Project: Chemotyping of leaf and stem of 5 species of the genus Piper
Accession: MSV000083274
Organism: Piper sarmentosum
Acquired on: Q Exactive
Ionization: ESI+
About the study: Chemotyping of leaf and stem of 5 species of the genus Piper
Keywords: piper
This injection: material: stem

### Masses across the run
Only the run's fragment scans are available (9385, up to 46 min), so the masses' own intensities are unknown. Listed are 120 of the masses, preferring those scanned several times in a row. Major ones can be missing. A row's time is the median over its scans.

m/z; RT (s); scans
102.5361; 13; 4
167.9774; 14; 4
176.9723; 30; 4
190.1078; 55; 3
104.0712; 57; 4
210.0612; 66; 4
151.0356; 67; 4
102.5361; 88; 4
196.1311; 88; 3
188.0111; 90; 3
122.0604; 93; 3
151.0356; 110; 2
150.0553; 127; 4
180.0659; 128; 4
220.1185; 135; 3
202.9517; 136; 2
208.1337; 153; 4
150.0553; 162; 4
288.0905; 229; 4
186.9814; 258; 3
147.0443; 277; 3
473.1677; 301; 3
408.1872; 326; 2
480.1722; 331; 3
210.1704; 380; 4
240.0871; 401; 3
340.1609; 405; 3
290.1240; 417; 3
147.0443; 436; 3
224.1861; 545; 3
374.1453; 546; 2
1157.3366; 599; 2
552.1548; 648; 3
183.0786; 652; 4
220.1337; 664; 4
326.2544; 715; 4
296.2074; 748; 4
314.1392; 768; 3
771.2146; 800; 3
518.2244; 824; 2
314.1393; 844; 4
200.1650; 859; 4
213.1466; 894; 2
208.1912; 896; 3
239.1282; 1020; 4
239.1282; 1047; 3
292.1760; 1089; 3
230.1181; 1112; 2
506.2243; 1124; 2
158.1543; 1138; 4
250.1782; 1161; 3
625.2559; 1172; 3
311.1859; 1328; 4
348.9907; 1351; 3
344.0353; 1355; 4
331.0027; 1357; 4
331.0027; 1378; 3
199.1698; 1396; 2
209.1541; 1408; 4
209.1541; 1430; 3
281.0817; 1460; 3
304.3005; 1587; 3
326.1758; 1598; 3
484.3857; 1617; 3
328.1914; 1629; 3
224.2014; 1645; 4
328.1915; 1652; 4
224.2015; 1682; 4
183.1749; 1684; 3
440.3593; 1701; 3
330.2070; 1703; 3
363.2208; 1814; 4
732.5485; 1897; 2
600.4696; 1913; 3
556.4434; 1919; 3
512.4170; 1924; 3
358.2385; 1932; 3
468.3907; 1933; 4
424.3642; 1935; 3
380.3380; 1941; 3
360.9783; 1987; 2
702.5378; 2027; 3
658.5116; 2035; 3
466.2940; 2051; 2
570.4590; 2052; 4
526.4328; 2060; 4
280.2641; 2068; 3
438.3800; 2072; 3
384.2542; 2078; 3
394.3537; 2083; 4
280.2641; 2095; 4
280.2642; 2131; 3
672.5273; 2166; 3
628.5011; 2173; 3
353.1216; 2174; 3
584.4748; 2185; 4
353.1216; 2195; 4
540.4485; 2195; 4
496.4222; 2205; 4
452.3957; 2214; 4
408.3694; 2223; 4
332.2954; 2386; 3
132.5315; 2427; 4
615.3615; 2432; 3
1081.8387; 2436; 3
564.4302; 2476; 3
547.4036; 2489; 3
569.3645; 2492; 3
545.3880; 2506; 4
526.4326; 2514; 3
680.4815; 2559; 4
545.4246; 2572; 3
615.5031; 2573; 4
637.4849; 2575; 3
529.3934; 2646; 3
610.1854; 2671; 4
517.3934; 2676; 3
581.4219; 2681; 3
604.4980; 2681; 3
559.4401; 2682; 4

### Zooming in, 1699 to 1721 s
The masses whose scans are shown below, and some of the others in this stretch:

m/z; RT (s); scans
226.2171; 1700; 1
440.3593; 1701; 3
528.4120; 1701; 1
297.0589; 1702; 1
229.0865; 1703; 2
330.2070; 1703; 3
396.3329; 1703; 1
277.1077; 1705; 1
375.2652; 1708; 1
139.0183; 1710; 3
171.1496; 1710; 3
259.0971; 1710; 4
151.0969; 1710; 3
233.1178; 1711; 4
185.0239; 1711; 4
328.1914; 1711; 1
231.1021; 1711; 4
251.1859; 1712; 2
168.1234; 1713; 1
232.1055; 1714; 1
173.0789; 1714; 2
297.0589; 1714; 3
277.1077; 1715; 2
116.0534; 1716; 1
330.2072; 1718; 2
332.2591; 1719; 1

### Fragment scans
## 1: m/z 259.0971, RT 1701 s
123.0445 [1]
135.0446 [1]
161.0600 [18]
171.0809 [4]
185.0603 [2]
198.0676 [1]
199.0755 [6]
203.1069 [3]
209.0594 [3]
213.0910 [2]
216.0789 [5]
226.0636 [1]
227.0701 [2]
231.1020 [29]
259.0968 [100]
[M+H]+ of Yangonin (C15H14O4); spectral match. COc1ccc(C=Cc2cc(OC)cc(=O)o2)cc1.
Assigned peaks: 259.0968: precursor; 231.1020: C14H15O3+ loss of CO; 227.0701: C14H11O3+ loss of CH4O; 216.0789: C13H12O3+•; 213.0910: C14H13O2+ loss of CH2O2; 209.0594: C14H9O2+; 203.1069: C13H15O2+ loss of C2O2; 199.0755: C13H11O2+ loss of C2H4O2; 185.0603: C12H9O2+ loss of C3H6O2; 171.0809: C12H11O+ loss of C3H4O3; 161.0600: C10H9O2+ loss of C5H6O2; 135.0446: C8H7O2+ loss of C7H8O2; 123.0445: C7H7O2+ loss of C8H8O2

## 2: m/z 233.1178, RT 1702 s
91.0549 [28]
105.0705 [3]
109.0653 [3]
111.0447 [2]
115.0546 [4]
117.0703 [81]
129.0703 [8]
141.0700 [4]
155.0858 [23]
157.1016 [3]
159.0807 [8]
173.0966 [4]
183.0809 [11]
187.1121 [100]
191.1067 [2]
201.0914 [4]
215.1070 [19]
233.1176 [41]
[M+H]+ of Dihydrokavain (C14H16O3); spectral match. COC1=CC(=O)OC(CCc2ccccc2)C1.
Assigned peaks: 233.1176: precursor; 215.1070: C14H15O2+ loss of H2O; 201.0914: C13H13O2+ loss of CH4O; 191.1067: C12H15O2+ loss of C2H2O; 187.1121: C13H15O+ loss of CH2O2; 183.0809: C13H11O+; 173.0966: C12H13O+ loss of C2H4O2; 159.0807: C11H11O+ loss of C3H6O2; 157.1016: C12H13+ loss of C2H4O3; 155.0858: C12H11+ loss of C2H6O3; 141.0700: C11H9+ loss of C3H8O3; 129.0703: C10H9+ loss of C4H8O3; 117.0703: C9H9+ loss of C5H8O3; 115.0546: C9H7+ loss of C5H10O3; 111.0447: C6H7O2+ loss of C8H10O; 109.0653: C7H9O+ loss of C7H8O2; 105.0705: C8H9+ (*CCc1ccccc1); 91.0549: C7H7+ benzyl/tropylium

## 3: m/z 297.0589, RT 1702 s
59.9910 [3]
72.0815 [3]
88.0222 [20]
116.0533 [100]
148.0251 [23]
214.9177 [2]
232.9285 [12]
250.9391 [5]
Disulfiram, C10H20N2S4, [M+H]+, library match (level 2). SMILES CCN(CC)C(=S)SSC(=S)N(CC)CC. (Organic nitrogen compounds / Organonitrogen compounds)

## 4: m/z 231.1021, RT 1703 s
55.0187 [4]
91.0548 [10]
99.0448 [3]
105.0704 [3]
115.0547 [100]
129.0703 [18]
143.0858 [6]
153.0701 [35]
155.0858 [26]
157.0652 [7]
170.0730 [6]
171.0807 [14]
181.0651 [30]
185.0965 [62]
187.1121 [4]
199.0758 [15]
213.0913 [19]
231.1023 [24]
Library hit: Kawain; C14H14O3; [M+H]+; COC1=CC(=O)OC(C=Cc2ccccc2)C1.
Assigned peaks: 231.1023: precursor; 213.0913: C14H13O2+ loss of H2O; 199.0758: C13H11O2+ loss of CH4O; 187.1121: C13H15O+ loss of CO2; 185.0965: C13H13O+ loss of CH2O2; 181.0651: C13H9O+; 171.0807: C12H11O+ loss of C2H4O2; 157.0652: C11H9O+ loss of C3H6O2; 155.0858: C12H11+ loss of C2H4O3; 153.0701: C12H9+ loss of C2H6O3; 143.0858: C11H11+ loss of C3H4O3; 129.0703: C10H9+ loss of C4H6O3; 115.0547: C9H7+ loss of C5H8O3; 99.0448: C5H7O2+ loss of C9H8O; 91.0548: C7H7+ benzyl/tropylium; 55.0187: C3H3O+ loss of C11H12O2

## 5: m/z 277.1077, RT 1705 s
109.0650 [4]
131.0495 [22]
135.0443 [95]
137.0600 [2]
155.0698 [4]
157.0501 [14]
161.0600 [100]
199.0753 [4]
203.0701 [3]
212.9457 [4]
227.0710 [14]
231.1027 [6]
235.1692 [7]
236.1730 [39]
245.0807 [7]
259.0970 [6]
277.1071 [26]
Putatively 7,8-dihydromethysticin (C15H16O5, [M+H]+): C(Cc1ccc2c(c1)OCO2)C1CC(OC)=CC(=O)O1.
Assigned peaks: 277.1071: precursor; 259.0970: C15H15O4+ loss of H2O; 245.0807: C14H13O4+ loss of CH4O; 231.1027: C14H15O3+ loss of CH2O2; 227.0710: C14H11O3+; 203.0701: C12H11O3+ loss of C3H6O2; 199.0753: C13H11O2+ loss of C2H6O3; 161.0600: C10H9O2+ loss of C5H8O3; 155.0698: C8H11O3+ (*CCC1CC(OC)=CC(=O)O1); 137.0600: C8H9O2+ (*Cc1ccc2c(c1)OCO2); 135.0443: C8H7O2+ methylenedioxybenzyl or methoxybenzoyl; 131.0495: C9H7O+ loss of C6H10O4; 109.0650: C7H9O+ loss of C8H8O4

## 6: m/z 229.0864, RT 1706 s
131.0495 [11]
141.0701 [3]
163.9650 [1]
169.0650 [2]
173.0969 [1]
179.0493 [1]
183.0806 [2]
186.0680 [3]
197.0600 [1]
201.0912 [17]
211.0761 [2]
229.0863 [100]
Neutral formula C14H12O3 ([M+H]+); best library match Desmethoxyyangonin, SMILES COc1cc(C=Cc2ccccc2)oc(=O)c1. Belongs to Kavalactones.
Assigned peaks: 229.0863: precursor; 211.0761: C14H11O2+ loss of H2O; 201.0912: C13H13O2+ loss of CO; 197.0600: C13H9O2+ loss of CH4O; 186.0680: C12H10O2+•; 183.0806: C13H11O+ loss of CH2O2; 179.0493: C13H7O+; 173.0969: C12H13O+ loss of C2O2; 169.0650: C12H9O+ loss of C2H4O2; 141.0701: C11H9+ loss of C3H4O3; 131.0495: C9H7O+ loss of C5H6O2

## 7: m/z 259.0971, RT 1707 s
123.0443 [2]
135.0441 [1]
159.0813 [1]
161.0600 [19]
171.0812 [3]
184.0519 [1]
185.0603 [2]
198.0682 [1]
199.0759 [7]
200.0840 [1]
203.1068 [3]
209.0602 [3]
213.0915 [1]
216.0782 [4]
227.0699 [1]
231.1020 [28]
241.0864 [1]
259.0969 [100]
C15H14O4, seen as [M+H]+. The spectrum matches Yangonin, COc1ccc(C=Cc2cc(OC)cc(=O)o2)cc1 (MSI level 2). Belongs to Phenylpropanoids and polyketides > Kavalactones.
Assigned peaks: 259.0969: precursor; 241.0864: C15H13O3+ loss of H2O; 231.1020: C14H15O3+ loss of CO; 227.0699: C14H11O3+ loss of CH4O; 216.0782: C13H12O3+•; 213.0915: C14H13O2+ loss of CH2O2; 209.0602: C14H9O2+; 203.1068: C13H15O2+ loss of C2O2; 199.0759: C13H11O2+ loss of C2H4O2; 185.0603: C12H9O2+ loss of C3H6O2; 171.0812: C12H11O+ loss of C3H4O3; 161.0600: C10H9O2+ loss of C5H6O2; 159.0813: C11H11O+ loss of C4H4O3; 135.0441: C8H7O2+ loss of C7H8O2; 123.0443: C7H7O2+ loss of C8H8O2

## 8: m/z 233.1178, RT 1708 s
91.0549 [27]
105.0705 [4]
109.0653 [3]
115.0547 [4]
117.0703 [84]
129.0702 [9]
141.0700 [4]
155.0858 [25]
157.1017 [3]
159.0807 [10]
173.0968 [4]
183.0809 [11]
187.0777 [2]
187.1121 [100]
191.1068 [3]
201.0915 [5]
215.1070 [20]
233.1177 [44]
[M+H]+, C14H16O3, COC1=CC(=O)OC(CCc2ccccc2)C1, Dihydrokavain [level 2]. Class: Phenylpropanoids and polyketides > Kavalactones.
Assigned peaks: 233.1177: precursor; 215.1070: C14H15O2+ loss of H2O; 201.0915: C13H13O2+ loss of CH4O; 191.1068: C12H15O2+ loss of C2H2O; 187.1121: C13H15O+ loss of CH2O2; 183.0809: C13H11O+; 173.0968: C12H13O+ loss of C2H4O2; 159.0807: C11H11O+ loss of C3H6O2; 157.1017: C12H13+ loss of C2H4O3; 155.0858: C12H11+ loss of C2H6O3; 141.0700: C11H9+ loss of C3H8O3; 129.0702: C10H9+ loss of C4H8O3; 117.0703: C9H9+ loss of C5H8O3; 115.0547: C9H7+ loss of C5H10O3; 109.0653: C7H9O+ loss of C7H8O2; 105.0705: C8H9+ (*CCc1ccccc1); 91.0549: C7H7+ benzyl/tropylium

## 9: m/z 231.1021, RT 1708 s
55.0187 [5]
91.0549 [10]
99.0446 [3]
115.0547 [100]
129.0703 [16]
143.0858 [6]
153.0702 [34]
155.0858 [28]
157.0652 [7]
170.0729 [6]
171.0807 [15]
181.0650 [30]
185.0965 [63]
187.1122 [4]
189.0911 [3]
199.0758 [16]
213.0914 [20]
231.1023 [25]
[M+H]+, C14H14O3, COC1=CC(=O)OC(C=Cc2ccccc2)C1, Kawain [level 2].
Assigned peaks: 231.1023: precursor; 213.0914: C14H13O2+ loss of H2O; 199.0758: C13H11O2+ loss of CH4O; 189.0911: C12H13O2+ loss of C2H2O; 187.1122: C13H15O+ loss of CO2; 185.0965: C13H13O+ loss of CH2O2; 181.0650: C13H9O+; 171.0807: C12H11O+ loss of C2H4O2; 157.0652: C11H9O+ loss of C3H6O2; 155.0858: C12H11+ loss of C2H4O3; 153.0702: C12H9+ loss of C2H6O3; 143.0858: C11H11+ loss of C3H4O3; 129.0703: C10H9+ loss of C4H6O3; 115.0547: C9H7+ loss of C5H8O3; 99.0446: C5H7O2+ loss of C9H8O; 91.0549: C7H7+ benzyl/tropylium; 55.0187: C3H3O+ loss of C11H12O2

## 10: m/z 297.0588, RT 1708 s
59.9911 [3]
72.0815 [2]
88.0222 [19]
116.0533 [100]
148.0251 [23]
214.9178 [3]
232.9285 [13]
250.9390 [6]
[M+H]+ of Disulfiram (C10H20N2S4); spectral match. S=C(SSC(=S)N(CC)CC)N(CC)CC. Class: Organic nitrogen compounds > Organonitrogen compounds.

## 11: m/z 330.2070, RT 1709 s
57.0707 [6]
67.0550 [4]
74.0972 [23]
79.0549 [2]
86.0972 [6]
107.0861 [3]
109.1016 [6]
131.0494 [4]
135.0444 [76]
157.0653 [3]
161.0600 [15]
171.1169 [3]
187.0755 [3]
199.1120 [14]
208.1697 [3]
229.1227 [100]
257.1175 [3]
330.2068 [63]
The ion is C20H28NO3+. Class: Benzodioxoles.
Assigned peaks: 330.2068: precursor; 229.1227: C15H17O2+ loss of C5H11NO; 199.1120: C14H15O+ loss of C6H13NO2; 161.0600: C10H9O2+ loss of C10H19NO; 135.0444: C8H7O2+ loss of C12H21NO; 131.0494: C9H7O+ loss of C11H21NO2; 109.1016: C8H13+; 86.0972: C5H12N+; 74.0972: C4H12N+; 57.0707: C4H9+

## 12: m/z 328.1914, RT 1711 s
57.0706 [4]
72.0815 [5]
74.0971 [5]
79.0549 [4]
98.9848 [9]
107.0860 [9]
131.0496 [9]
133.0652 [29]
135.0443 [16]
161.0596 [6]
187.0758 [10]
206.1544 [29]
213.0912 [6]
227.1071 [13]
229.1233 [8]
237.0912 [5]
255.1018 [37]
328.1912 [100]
The ion is C20H26NO3+. Class: Benzodioxoles.
Assigned peaks: 328.1912: precursor; 255.1018: C16H15O3+ loss of C4H11N; 229.1233: C15H17O2+ loss of C5H9NO; 227.1071: C15H15O2+ loss of C5H11NO; 213.0912: C14H13O2+ loss of C6H13NO; 206.1544: C13H20NO+ loss of C7H6O2; 187.0758: C12H11O2+ loss of C8H15NO; 161.0596: C10H9O2+ loss of C10H17NO; 135.0443: C8H7O2+ loss of C12H19NO; 133.0652: C9H9O+ loss of C11H17NO2; 131.0496: C9H7O+ loss of C11H19NO2; 107.0860: C8H11+; 79.0549: C6H7+; 74.0971: C4H12N+; 72.0815: C4H10N+; 57.0706: C4H9+

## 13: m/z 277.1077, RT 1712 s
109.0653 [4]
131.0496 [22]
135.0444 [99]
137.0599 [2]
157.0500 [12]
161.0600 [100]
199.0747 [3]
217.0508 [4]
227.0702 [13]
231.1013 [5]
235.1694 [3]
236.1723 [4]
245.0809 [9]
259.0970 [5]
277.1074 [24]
[M+H]+, C15H16O5, COC1=CC(=O)OC(CCc2ccc3c(c2)OCO3)C1, 7,8-dihydromethysticin [level 2]. (Phenylpropanoids and polyketides > Kavalactones).
Assigned peaks: 277.1074: precursor; 259.0970: C15H15O4+ loss of H2O; 245.0809: C14H13O4+ loss of CH4O; 231.1013: C14H15O3+ loss of CH2O2; 227.0702: C14H11O3+; 217.0508: C12H9O4+ loss of C3H8O; 161.0600: C10H9O2+ loss of C5H8O3; 137.0599: C8H9O2+ (*Cc1ccc2c(c1)OCO2); 135.0444: C8H7O2+ methylenedioxybenzyl or methoxybenzoyl; 131.0496: C9H7O+ loss of C6H10O4; 109.0653: C7H9O+ loss of C8H8O4

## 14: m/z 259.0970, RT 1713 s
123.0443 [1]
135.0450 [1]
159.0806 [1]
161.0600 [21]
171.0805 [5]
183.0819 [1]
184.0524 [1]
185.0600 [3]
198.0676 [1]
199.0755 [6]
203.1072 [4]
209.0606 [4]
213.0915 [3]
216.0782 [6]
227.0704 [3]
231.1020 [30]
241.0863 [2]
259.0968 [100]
Putatively Yangonin (C15H14O4, [M+H]+): COc1ccc(C=Cc2cc(OC)cc(=O)o2)cc1 Isomers are not excluded.
Assigned peaks: 259.0968: precursor; 241.0863: C15H13O3+ loss of H2O; 231.1020: C14H15O3+ loss of CO; 227.0704: C14H11O3+ loss of CH4O; 216.0782: C13H12O3+•; 213.0915: C14H13O2+ loss of CH2O2; 209.0606: C14H9O2+; 203.1072: C13H15O2+ loss of C2O2; 199.0755: C13H11O2+ loss of C2H4O2; 185.0600: C12H9O2+ loss of C3H6O2; 171.0805: C12H11O+ loss of C3H4O3; 161.0600: C10H9O2+ loss of C5H6O2; 159.0806: C11H11O+ loss of C4H4O3; 135.0450: C8H7O2+ loss of C7H8O2; 123.0443: C7H7O2+ loss of C8H8O2

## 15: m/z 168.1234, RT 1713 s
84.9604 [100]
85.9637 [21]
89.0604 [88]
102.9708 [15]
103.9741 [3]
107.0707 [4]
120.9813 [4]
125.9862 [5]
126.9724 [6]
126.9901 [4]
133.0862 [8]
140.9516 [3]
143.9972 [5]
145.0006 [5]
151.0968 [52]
Ion C6H18NO4+, likely [M+NH4]+ of C6H14O4; structure open. Class: Organooxygen compounds.
Assigned peaks: 151.0968: C6H15O4+ loss of NH3; 133.0862: C6H13O3+ loss of H2O + NH3; 107.0707: C4H11O3+ loss of C2H7NO; 89.0604: C4H9O2+
Structure candidates for C6H14O4 [M+NH4]+, most likely first: Triethylene glycol, OCCOCCOCCO: 0.53; none of these: 0.47

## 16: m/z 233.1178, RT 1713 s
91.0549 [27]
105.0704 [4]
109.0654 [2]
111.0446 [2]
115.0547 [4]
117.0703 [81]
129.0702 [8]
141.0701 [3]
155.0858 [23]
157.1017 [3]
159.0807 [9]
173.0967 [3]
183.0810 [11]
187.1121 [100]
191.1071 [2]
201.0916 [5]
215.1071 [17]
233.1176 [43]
Neutral formula C14H16O3 ([M+H]+); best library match Dihydrokavain, SMILES c1cccc(CCC2CC(OC)=CC(=O)O2)c1.
Assigned peaks: 233.1176: precursor; 215.1071: C14H15O2+ loss of H2O; 201.0916: C13H13O2+ loss of CH4O; 191.1071: C12H15O2+ loss of C2H2O; 187.1121: C13H15O+ loss of CH2O2; 183.0810: C13H11O+; 173.0967: C12H13O+ loss of C2H4O2; 159.0807: C11H11O+ loss of C3H6O2; 157.1017: C12H13+ loss of C2H4O3; 155.0858: C12H11+ loss of C2H6O3; 141.0701: C11H9+ loss of C3H8O3; 129.0702: C10H9+ loss of C4H8O3; 117.0703: C9H9+ loss of C5H8O3; 115.0547: C9H7+ loss of C5H10O3; 111.0446: C6H7O2+ loss of C8H10O; 109.0654: C7H9O+ loss of C7H8O2; 105.0704: C8H9+ (*CCc1ccccc1); 91.0549: C7H7+ benzyl/tropylium

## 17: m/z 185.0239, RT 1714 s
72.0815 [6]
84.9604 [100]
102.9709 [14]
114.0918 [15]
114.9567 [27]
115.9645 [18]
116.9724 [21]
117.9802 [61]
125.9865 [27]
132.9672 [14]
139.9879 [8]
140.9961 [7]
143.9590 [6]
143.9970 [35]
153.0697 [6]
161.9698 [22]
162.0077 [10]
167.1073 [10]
Reads as inorganic or metal-containing ion.

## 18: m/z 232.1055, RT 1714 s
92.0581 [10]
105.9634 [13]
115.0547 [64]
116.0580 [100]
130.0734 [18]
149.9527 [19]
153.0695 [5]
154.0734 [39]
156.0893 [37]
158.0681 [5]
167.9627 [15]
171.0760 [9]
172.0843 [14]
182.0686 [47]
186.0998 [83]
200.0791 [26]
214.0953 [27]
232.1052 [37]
The ion is C14H15O3+. The selected precursor is its M+1 isotope peak.

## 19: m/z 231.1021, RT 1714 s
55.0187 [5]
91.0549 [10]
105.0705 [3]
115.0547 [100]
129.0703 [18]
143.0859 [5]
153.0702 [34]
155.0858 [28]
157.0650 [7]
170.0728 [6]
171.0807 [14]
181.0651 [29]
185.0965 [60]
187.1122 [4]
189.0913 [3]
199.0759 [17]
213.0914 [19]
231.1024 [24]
C14H14O3, seen as [M+H]+. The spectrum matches Kawain, COC1=CC(=O)OC(C=Cc2ccccc2)C1 (MSI level 2).
Assigned peaks: 231.1024: precursor; 213.0914: C14H13O2+ loss of H2O; 199.0759: C13H11O2+ loss of CH4O; 189.0913: C12H13O2+ loss of C2H2O; 187.1122: C13H15O+ loss of CO2; 185.0965: C13H13O+ loss of CH2O2; 181.0651: C13H9O+; 171.0807: C12H11O+ loss of C2H4O2; 157.0650: C11H9O+ loss of C3H6O2; 155.0858: C12H11+ loss of C2H4O3; 153.0702: C12H9+ loss of C2H6O3; 143.0859: C11H11+ loss of C3H4O3; 129.0703: C10H9+ loss of C4H6O3; 115.0547: C9H7+ loss of C5H8O3; 91.0549: C7H7+ benzyl/tropylium; 55.0187: C3H3O+ loss of C11H12O2

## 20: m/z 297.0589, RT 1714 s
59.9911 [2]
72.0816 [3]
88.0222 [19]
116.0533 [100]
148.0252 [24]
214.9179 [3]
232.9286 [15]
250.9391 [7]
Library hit: Disulfiram; C10H20N2S4; [M+H]+; CCN(CC)C(=S)SSC(=S)N(CC)CC. Class: Organic nitrogen compounds / Organonitrogen compounds.

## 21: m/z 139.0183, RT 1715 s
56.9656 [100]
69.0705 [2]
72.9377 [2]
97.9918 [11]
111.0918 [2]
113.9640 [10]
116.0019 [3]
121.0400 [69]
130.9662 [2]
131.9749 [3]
Reads as calcium adduct ion (CaC4H7N2O+).

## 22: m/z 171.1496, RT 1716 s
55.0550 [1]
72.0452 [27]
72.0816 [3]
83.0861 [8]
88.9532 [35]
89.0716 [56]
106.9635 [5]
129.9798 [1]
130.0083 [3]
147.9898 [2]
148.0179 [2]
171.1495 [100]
Tentatively 3-Cyclohexyl-1,1-dimethylurea, CN(C)C(=O)NC1CCCCC1 (C9H18N2O, [M+H]+).
Assigned peaks: 171.1495: precursor; 89.0716: C3H9N2O+ loss of C6H10; 83.0861: C6H11+ loss of C3H8N2O; 72.0816: C4H10N+ loss of C5H9NO; 72.0452: C3H6NO+ loss of C6H13N
Structure candidates for C9H18N2O [M+H]+, most likely first: 3-Cyclohexyl-1,1-dimethylurea, CN(C)C(=O)NC1CCCCC1: 0.52; none of these: 0.48

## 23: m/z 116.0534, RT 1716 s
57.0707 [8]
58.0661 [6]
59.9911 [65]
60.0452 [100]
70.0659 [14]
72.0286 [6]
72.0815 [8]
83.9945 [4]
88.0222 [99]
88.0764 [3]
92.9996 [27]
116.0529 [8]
The ion is C5H10NS+.
Assigned peaks: 116.0529: precursor; 88.0222: C3H6NS+ loss of C2H4; 72.0815: C4H10N+ loss of CS; 70.0659: C4H8N+ loss of CH2S; 59.9911: CH2NS+ loss of C4H8; 58.0661: C3H8N+ loss of C2H2S; 57.0707: C4H9+ loss of CHNS

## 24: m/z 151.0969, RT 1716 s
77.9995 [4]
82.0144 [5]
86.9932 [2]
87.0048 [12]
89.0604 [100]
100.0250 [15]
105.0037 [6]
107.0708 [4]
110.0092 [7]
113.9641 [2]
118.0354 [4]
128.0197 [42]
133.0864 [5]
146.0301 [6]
Likely Triethylene glycol, OCCOCCOCCO (C6H14O4, [M+H]+). Class: Organooxygen compounds.
Assigned peaks: 133.0864: C6H13O3+ loss of H2O; 89.0604: C4H9O2+ (*CCOCCO)
Structure candidates for C6H14O4 [M+H]+, most likely first: Triethylene glycol, OCCOCCOCCO: 0.80; none of these: 0.20

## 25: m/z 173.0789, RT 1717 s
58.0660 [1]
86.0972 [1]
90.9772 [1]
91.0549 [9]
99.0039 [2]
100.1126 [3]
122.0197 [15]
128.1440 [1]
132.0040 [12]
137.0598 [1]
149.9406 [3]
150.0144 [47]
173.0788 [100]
The ion is C6H14NaO4+. Another ion of the same compound would help confirm this.

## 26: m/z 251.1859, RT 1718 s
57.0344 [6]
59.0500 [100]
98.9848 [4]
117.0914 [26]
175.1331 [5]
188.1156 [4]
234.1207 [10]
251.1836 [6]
[M+H]+ of C12H26O5; a weak lead is Tetrapropylene glycol, CC(O)COC(C)COC(C)COC(C)CO or something close to it. Class: Organooxygen compounds.
Assigned peaks: 251.1836: precursor; 175.1331: C9H19O3+ loss of C3H8O2; 117.0914: C6H13O2+ loss of C6H14O3; 59.0500: C3H7O+ loss of C9H20O4; 57.0344: C3H5O+
Structure candidates for C12H26O5 [M+H]+, most likely first: Tetrapropylene glycol, CC(O)COC(C)COC(C)COC(C)CO: 0.47; CC(O)COCC(C)OC(C)COCC(C)O: 0.07; 1-[2-[2-(2-hydroxypropoxy)propoxy]propoxy]propan-2-ol, CC(O)COCC(C)OCC(C)OCC(C)O: 0.06; 3-[3-[3-(3-hydroxypropoxy)propoxy]propoxy]propan-1-ol, OCCCOCCCOCCCOCCCO: 0.04; none of these: 0.36

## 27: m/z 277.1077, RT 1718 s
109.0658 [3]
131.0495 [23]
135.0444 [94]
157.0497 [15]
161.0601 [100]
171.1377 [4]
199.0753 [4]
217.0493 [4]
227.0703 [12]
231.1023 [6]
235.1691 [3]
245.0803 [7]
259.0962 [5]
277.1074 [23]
7,8-dihydromethysticin, C15H16O5, [M+H]+, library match (level 2). SMILES COC1=CC(=O)OC(CCc2ccc3c(c2)OCO3)C1.
Assigned peaks: 277.1074: precursor; 259.0962: C15H15O4+ loss of H2O; 245.0803: C14H13O4+ loss of CH4O; 231.1023: C14H15O3+ loss of CH2O2; 227.0703: C14H11O3+; 217.0493: C12H9O4+ loss of C3H8O; 199.0753: C13H11O2+ loss of C2H6O3; 161.0601: C10H9O2+ loss of C5H8O3; 135.0444: C8H7O2+ methylenedioxybenzyl or methoxybenzoyl; 131.0495: C9H7O+ loss of C6H10O4; 109.0658: C7H9O+ loss of C8H8O4

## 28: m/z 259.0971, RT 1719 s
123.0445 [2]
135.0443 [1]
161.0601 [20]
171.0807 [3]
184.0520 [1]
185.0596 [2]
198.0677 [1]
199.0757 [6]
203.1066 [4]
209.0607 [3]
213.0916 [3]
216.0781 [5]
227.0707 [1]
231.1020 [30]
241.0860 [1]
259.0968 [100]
C15H14O4, seen as [M+H]+. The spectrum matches Yangonin, COc1ccc(C=Cc2cc(OC)cc(=O)o2)cc1 (MSI level 2). Class: Phenylpropanoids and polyketides / Kavalactones.
Assigned peaks: 259.0968: precursor; 241.0860: C15H13O3+ loss of H2O; 231.1020: C14H15O3+ loss of CO; 227.0707: C14H11O3+ loss of CH4O; 216.0781: C13H12O3+•; 213.0916: C14H13O2+ loss of CH2O2; 209.0607: C14H9O2+; 203.1066: C13H15O2+ loss of C2O2; 199.0757: C13H11O2+ loss of C2H4O2; 185.0596: C12H9O2+ loss of C3H6O2; 171.0807: C12H11O+ loss of C3H4O3; 161.0601: C10H9O2+ loss of C5H6O2; 135.0443: C8H7O2+ loss of C7H8O2; 123.0445: C7H7O2+ loss of C8H8O2

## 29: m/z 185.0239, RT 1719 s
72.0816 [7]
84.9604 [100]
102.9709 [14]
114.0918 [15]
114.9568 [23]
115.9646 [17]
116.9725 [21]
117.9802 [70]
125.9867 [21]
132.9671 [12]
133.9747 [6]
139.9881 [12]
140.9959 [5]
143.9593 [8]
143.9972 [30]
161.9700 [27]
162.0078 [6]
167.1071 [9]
Reads as inorganic or metal-containing ion.

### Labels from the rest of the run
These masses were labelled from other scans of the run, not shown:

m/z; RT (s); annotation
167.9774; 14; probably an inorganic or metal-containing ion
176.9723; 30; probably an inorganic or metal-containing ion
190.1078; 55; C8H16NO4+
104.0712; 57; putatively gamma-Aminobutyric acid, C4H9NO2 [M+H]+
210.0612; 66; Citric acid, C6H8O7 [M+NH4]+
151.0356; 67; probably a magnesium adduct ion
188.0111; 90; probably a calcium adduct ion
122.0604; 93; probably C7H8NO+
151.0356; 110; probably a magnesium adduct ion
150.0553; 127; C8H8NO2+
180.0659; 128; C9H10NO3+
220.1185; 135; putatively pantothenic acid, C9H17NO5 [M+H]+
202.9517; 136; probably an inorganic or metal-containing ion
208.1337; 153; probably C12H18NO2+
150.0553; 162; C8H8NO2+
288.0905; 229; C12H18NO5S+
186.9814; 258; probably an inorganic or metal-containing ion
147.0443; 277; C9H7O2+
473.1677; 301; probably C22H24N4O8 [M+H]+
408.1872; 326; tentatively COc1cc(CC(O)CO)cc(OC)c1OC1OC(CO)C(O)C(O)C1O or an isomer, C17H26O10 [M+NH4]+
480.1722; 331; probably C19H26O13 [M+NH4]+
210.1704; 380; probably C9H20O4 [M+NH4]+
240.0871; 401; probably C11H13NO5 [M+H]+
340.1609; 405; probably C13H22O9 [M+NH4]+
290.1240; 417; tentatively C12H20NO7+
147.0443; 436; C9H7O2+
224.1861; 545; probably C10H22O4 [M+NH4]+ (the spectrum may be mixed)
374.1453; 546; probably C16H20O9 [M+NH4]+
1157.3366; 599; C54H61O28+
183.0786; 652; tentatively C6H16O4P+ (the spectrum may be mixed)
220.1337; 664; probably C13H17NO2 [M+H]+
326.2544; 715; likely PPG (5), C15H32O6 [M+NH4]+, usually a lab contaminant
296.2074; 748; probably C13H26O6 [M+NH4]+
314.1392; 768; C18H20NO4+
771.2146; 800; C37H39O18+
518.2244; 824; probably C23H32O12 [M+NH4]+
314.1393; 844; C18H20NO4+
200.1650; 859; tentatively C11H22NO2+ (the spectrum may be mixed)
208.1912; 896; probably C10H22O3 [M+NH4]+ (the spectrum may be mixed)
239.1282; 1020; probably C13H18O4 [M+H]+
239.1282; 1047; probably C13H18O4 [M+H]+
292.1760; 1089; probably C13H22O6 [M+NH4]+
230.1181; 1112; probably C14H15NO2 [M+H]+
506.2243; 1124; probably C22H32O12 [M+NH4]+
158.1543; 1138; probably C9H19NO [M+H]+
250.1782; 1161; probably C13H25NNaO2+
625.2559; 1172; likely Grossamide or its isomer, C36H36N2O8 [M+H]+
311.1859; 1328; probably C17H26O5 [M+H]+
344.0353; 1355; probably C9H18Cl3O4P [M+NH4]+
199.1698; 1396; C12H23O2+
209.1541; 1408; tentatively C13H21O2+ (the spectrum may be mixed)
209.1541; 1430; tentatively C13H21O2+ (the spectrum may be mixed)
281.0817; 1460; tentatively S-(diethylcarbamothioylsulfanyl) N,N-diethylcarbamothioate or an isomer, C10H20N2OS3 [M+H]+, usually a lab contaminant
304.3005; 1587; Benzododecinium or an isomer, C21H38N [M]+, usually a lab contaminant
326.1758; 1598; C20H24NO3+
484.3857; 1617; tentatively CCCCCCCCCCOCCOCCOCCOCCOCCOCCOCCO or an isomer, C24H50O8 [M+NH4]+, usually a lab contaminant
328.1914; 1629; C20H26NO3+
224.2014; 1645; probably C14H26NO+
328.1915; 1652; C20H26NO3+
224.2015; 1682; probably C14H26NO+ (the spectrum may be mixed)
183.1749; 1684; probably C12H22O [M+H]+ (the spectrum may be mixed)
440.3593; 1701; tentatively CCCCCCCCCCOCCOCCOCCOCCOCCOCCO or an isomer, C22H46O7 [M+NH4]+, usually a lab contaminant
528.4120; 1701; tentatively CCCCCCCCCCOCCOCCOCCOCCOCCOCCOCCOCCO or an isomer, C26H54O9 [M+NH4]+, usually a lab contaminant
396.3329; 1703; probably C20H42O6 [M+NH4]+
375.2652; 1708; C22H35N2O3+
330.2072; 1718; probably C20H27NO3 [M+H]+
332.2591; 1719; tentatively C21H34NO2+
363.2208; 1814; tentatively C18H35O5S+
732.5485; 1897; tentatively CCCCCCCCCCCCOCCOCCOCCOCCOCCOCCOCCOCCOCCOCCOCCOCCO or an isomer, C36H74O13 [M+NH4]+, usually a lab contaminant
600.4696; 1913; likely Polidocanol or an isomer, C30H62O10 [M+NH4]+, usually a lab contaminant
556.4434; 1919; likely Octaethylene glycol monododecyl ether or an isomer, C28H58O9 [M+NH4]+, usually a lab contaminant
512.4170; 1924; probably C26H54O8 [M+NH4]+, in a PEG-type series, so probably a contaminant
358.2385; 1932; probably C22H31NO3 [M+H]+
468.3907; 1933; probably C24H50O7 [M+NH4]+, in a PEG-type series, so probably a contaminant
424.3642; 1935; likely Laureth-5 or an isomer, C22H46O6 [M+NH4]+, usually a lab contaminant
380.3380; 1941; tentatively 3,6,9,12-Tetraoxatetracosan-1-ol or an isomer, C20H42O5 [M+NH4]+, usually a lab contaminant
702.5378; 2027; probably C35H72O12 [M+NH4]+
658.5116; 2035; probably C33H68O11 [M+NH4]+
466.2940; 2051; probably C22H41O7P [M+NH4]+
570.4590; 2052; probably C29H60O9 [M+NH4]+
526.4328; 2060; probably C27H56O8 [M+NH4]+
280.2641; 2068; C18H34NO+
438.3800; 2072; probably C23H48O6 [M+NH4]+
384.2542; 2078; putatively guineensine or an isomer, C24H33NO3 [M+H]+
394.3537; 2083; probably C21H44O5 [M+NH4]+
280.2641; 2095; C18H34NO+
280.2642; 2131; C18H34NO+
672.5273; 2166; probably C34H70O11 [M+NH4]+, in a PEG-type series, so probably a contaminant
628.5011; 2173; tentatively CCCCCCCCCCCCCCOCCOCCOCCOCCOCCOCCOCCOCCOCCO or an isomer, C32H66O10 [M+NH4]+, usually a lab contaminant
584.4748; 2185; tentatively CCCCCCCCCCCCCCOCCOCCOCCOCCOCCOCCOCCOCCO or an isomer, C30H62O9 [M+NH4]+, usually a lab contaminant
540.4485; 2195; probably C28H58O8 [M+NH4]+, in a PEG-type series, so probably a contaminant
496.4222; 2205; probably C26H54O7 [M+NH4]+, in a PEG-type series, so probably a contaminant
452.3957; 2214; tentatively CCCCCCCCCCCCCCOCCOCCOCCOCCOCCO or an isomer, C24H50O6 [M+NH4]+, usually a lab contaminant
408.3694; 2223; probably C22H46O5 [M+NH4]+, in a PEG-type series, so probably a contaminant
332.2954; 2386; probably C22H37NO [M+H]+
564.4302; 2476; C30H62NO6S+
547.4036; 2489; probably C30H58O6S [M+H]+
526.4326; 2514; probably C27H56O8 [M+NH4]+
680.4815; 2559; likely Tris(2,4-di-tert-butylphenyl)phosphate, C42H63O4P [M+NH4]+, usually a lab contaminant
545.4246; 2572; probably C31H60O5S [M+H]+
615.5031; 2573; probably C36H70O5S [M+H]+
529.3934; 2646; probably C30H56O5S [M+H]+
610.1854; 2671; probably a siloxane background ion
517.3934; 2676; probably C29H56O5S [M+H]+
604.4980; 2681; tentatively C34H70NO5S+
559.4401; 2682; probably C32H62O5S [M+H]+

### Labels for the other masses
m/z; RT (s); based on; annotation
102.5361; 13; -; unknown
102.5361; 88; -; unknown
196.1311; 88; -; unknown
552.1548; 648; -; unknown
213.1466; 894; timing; probably [M+Na]+ of the molecule that gives 208.1912 (C10H22O3)
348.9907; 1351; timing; probably [M+Na]+ of the molecule that gives 344.0353 (C9H18Cl3O4P)
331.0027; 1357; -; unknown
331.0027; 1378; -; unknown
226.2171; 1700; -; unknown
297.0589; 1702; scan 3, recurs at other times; putatively Disulfiram, C10H20N2S4 [M+H]+ (perhaps background, or a peak's tail)
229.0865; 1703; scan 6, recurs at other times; putatively Desmethoxyyangonin, C14H12O3 [M+H]+ (perhaps background, or a peak's tail)
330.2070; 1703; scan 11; C20H28NO3+
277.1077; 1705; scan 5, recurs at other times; putatively 7,8-dihydromethysticin, C15H16O5 [M+H]+ (perhaps background, or a peak's tail)
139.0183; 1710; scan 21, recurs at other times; probably a calcium adduct ion (perhaps background, or a peak's tail)
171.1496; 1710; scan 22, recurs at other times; tentatively 3-Cyclohexyl-1,1-dimethylurea, C9H18N2O [M+H]+ (perhaps background, or a peak's tail)
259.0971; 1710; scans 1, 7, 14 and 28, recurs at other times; putatively Yangonin, C15H14O4 [M+H]+ (perhaps background, or a peak's tail)
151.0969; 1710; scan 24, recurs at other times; likely Triethylene glycol, C6H14O4 [M+H]+, usually a lab contaminant (perhaps background, or a peak's tail)
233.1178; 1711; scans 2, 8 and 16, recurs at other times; putatively Dihydrokavain, C14H16O3 [M+H]+ (perhaps background, or a peak's tail)
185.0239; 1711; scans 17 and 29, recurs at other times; probably an inorganic or metal-containing ion (perhaps background, or a peak's tail)
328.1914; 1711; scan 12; C20H26NO3+
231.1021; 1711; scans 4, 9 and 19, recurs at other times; putatively Kawain, C14H14O3 [M+H]+ (perhaps background, or a peak's tail)
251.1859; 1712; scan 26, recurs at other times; tentatively Tetrapropylene glycol or an isomer, C12H26O5 [M+H]+, usually a lab contaminant (perhaps background, or a peak's tail)
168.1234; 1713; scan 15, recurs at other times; probably C6H14O4 [M+NH4]+ (perhaps background, or a peak's tail)
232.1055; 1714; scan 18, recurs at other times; perhaps an isotope peak of C14H15O3+ (perhaps background, or a peak's tail)
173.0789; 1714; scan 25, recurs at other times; probably C6H14NaO4+ (perhaps background, or a peak's tail)
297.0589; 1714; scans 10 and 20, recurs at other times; putatively Disulfiram, C10H20N2S4 [M+H]+ (perhaps background, or a peak's tail)
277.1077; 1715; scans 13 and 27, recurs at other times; putatively 7,8-dihydromethysticin, C15H16O5 [M+H]+ (perhaps background, or a peak's tail)
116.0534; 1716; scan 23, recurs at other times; C5H10NS+ (perhaps background, or a peak's tail)
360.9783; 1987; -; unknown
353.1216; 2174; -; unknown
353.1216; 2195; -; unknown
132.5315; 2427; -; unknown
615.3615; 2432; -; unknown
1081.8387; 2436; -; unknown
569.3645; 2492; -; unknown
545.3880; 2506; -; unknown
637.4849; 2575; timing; probably [M+Na]+ of the molecule that gives 615.5031 (C36H70O5S)
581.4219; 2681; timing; probably [M+Na]+ of the molecule that gives 559.4401 (C32H62O5S)

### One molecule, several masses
- At 896 s, 2 masses probably come from one molecule, C10H22O3: 208.1912 [M+NH4]+ and 213.1466 [M+Na]+.
- At 1355 s, 2 masses probably come from one molecule, C9H18Cl3O4P: 344.0353 [M+NH4]+ and 348.9907 [M+Na]+.
- At 2573 s, 2 masses probably come from one molecule, C36H70O5S: 615.5031 [M+H]+ and 637.4849 [M+Na]+.
- At 2682 s, 2 masses probably come from one molecule, C32H62O5S: 559.4401 [M+H]+ and 581.4219 [M+Na]+.